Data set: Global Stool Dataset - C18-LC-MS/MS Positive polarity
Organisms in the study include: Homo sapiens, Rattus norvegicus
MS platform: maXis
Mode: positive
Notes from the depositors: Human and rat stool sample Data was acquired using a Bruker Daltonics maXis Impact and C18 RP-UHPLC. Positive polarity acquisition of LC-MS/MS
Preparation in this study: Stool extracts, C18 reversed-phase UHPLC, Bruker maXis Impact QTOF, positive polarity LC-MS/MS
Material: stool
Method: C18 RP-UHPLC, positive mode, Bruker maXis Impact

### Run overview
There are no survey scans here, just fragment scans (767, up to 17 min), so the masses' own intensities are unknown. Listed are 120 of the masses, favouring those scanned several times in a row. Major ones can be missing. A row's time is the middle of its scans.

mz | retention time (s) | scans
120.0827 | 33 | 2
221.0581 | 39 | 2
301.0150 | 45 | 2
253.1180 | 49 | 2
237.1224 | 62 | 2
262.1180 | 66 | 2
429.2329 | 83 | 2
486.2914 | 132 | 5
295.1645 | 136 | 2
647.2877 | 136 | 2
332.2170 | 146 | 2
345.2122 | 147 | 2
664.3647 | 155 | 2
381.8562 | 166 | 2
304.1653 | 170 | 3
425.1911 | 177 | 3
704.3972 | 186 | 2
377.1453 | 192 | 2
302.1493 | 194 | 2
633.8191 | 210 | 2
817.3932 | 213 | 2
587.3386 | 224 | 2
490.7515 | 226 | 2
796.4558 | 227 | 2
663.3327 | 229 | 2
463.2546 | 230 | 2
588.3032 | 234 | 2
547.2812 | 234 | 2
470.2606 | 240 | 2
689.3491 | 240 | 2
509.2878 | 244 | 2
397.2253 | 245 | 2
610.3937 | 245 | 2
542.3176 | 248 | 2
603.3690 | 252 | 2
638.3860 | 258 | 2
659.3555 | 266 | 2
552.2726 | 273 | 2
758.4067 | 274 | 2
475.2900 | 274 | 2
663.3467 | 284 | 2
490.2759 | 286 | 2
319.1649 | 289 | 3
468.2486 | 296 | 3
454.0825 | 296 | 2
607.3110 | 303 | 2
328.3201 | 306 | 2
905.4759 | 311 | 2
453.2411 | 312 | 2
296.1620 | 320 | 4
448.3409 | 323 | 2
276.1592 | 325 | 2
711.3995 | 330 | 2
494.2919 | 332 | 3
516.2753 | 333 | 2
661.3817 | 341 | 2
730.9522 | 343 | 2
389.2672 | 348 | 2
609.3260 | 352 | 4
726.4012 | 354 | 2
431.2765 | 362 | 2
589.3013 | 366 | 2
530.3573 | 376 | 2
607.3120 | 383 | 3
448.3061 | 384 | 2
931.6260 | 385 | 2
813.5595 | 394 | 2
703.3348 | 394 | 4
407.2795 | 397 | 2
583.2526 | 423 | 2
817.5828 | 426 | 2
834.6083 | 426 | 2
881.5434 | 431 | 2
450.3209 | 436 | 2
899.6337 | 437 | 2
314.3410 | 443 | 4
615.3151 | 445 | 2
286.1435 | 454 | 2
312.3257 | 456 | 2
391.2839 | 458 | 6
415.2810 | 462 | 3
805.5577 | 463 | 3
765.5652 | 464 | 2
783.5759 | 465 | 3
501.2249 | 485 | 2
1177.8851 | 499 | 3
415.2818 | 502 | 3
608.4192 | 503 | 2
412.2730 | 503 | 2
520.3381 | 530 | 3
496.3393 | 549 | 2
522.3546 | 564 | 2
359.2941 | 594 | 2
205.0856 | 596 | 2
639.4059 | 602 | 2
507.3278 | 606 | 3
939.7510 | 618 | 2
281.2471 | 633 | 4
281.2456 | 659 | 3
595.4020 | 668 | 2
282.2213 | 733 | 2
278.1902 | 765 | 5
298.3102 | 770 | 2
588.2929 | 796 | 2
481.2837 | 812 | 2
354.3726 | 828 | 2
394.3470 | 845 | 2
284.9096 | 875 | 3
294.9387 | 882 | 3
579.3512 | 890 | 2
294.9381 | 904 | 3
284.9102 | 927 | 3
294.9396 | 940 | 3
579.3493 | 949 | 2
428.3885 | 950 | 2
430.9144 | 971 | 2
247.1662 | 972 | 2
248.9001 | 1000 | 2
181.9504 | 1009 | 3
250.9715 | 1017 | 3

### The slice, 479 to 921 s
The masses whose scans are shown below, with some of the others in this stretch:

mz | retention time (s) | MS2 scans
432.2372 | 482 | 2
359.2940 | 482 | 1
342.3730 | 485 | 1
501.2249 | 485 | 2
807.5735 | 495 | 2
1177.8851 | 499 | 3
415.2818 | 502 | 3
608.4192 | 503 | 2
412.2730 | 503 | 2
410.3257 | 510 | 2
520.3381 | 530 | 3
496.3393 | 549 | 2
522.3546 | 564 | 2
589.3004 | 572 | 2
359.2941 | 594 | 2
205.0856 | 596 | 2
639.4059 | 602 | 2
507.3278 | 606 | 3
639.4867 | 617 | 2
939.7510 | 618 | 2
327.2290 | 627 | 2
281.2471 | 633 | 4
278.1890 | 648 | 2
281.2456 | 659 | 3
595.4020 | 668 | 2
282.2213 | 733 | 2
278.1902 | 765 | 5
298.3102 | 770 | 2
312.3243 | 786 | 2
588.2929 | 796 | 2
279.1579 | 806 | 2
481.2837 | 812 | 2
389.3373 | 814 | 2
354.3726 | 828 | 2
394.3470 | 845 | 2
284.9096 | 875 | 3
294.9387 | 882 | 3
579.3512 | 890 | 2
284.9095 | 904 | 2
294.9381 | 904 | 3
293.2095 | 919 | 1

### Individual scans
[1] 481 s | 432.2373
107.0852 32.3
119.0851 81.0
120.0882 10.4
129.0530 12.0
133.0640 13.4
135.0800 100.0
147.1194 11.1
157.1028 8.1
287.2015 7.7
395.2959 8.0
Likely formula C24H30O6 ([M+NH4]+, ion C24H34NO6+). Estimated probability 0.94.
Annotated peaks:
- 107.0852 C8H11+
- 119.0851 C9H11+
- 133.0640 C9H9O+
- 135.0800 C9H11O+
- 287.2015 C19H27O2+
Structure candidates for C24H30O6 [M+NH4]+, most likely first:
- 0.10 Cc1ccc(C2OCC(C(O)C(O)C3COC(c4ccc(C)c(C)c4)O3)O2)cc1C
- 0.09 Dimethyldibenzylidene sorbitol, Cc1ccc(C2OC3COC(c4ccc(C)c(C)c4)OC3C(C(O)CO)O2)cc1C
- 0.08 Cc1cc(C)cc(C2OC3COC(c4cc(C)cc(C)c4)OC3C(C(O)CO)O2)c1
- 0.04 CCc1ccc(C2OC3COC(c4ccc(CC)cc4)OC3C(C(O)CO)O2)cc1
- 0.69 none of these

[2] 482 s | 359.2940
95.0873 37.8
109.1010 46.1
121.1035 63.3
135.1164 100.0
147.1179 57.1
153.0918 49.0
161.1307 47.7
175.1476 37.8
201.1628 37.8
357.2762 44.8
Composition C24H39O2+; not identified further.

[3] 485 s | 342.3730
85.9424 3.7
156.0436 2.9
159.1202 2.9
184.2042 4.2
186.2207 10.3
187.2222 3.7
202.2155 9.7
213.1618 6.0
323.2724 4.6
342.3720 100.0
Tentative composition C22H48NO+.

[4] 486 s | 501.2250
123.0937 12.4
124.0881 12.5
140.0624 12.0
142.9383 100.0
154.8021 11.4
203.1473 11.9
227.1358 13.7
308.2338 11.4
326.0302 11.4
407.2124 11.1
No annotation.

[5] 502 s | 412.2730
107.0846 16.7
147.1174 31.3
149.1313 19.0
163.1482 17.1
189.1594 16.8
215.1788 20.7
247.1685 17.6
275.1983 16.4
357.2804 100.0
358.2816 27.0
Low-mass fragments fit 163.1482 C12H19+, 149.1313 C11H17+, 147.1174 C11H15+, 107.0846 C8H11+.

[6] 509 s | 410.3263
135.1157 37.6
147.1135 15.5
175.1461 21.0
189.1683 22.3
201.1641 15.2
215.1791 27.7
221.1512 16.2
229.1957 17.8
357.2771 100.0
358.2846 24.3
Composition C24H44NO4+; not identified further.

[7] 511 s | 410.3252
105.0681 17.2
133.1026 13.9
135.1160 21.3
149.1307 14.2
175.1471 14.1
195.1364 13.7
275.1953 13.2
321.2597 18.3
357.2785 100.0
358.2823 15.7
Composition C24H44NO4+; not identified further. This scan alone may not settle the call.

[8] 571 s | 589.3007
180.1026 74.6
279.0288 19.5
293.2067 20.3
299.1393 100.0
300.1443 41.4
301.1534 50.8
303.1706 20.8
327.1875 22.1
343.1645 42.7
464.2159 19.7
Tentative composition C33H41N4O6+. Estimated probability 0.52. Class: Tetrapyrroles and derivatives.
Annotated peaks:
- 293.2067 C13H29N2O5+
- 299.1393 C17H19N2O3+
- 301.1534 C17H21N2O3+
- 303.1706 C17H23N2O3+
- 343.1645 C19H23N2O4+
- 464.2159 C26H30N3O5+
Structure candidates for C33H40N4O6 [M+H]+, most likely first:
- 0.15 C=CC1=C(C)C(CC2=NC(=Cc3[nH]c(CC4NC(=O)C(C)=C4CC)c(C)c3CCC(=O)O)C(CCC(=O)O)=C2C)NC1=O
- 0.85 none of these

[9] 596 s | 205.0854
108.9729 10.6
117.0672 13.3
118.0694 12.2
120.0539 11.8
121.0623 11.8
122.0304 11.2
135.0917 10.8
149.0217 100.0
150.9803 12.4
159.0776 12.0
Tentative composition C12H13O3+. Much of the strong signal is not assigned to this ion.

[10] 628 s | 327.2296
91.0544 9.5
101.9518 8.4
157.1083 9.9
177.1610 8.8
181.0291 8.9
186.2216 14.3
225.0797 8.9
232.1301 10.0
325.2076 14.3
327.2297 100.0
Tentative composition C20H32NaO2+. This scan alone may not settle the call.

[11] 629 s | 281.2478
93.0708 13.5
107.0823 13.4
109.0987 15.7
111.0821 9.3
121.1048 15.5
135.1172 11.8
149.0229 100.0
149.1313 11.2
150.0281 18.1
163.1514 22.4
Tentative composition C18H33O2+. Much of the strong signal is not assigned to this ion.

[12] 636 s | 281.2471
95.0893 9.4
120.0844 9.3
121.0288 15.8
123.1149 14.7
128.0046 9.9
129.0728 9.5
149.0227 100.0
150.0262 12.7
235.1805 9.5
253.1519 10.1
Tentative composition C18H33O2+. Much of the strong signal is not assigned to this ion.

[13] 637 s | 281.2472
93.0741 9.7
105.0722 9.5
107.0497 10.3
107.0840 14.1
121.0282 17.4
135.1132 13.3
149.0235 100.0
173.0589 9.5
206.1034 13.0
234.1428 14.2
Tentative composition C18H33O2+. Much of the strong signal is not assigned to this ion.

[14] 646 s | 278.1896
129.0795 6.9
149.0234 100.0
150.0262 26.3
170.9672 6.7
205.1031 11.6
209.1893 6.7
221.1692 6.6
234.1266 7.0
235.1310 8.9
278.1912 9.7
Tentative composition C20H24N+. This scan alone may not settle the call. Much of the strong signal is not assigned to this ion.

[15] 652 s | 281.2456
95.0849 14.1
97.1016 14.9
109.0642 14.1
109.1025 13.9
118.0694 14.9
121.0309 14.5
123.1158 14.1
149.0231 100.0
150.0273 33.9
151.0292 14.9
Tentative composition C18H33O2+. This scan alone may not settle the call. Much of the strong signal is not assigned to this ion.

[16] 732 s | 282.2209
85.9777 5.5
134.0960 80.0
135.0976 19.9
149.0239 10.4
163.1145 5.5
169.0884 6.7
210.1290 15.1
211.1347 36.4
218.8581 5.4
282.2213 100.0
Likely formula C20H27N ([M+H]+, ion C20H28N+). Estimated probability 0.90.
Annotated peaks:
- 134.0960 C9H12N+
- 211.1347 C15H17N+•
- 282.2213 C20H28N+ (precursor)
Structure candidates for C20H27N [M+H]+, most likely first:
- 0.39 N-phenyl-4-(2,4,4-trimethylpentan-2-yl)aniline, CC(C)(C)CC(C)(C)c1ccc(Nc2ccccc2)cc1
- 0.22 DBDPA, CC(C)(C)c1ccc(Nc2ccc(C(C)(C)C)cc2)cc1
- 0.39 none of these

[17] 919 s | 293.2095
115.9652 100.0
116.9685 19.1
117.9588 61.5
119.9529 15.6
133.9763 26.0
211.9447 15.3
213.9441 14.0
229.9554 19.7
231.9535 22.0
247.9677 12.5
Unassigned.

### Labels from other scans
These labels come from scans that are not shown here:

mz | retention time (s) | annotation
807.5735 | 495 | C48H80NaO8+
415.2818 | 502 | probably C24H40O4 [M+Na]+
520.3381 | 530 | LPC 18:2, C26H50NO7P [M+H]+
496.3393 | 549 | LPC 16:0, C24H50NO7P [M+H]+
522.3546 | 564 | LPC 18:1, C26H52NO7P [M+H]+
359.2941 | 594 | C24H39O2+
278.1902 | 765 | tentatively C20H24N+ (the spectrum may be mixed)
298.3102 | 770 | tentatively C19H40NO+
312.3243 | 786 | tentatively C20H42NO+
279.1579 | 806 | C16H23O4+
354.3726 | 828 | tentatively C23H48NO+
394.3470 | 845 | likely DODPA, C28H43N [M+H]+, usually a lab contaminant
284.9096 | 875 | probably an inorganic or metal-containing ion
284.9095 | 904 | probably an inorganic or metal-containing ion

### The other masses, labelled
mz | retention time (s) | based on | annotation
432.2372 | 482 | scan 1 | probably C24H30O6 [M+NH4]+
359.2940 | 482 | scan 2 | probably C24H39O2+
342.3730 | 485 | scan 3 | tentatively C22H48NO+
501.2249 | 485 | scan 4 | unlabelled
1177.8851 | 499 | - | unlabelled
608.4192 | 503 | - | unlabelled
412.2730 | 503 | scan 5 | unlabelled
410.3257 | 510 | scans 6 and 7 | probably C24H44NO4+
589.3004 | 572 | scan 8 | tentatively C33H41N4O6+
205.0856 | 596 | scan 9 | tentatively C12H13O3+ (the spectrum may be mixed)
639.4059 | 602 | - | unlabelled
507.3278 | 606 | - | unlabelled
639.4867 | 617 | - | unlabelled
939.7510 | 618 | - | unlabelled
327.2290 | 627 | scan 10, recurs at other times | tentatively C20H32NaO2+ (perhaps background, or a peak's tail)
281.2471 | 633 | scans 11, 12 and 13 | tentatively C18H33O2+ (the spectrum may be mixed)
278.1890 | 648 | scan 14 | tentatively C20H24N+ (the spectrum may be mixed)
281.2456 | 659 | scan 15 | tentatively C18H33O2+ (the spectrum may be mixed)
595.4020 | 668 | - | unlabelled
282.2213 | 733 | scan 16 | probably C20H27N [M+H]+
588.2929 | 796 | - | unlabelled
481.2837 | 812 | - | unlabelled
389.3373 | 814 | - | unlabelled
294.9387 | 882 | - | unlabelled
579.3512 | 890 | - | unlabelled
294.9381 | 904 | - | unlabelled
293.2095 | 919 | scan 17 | unlabelled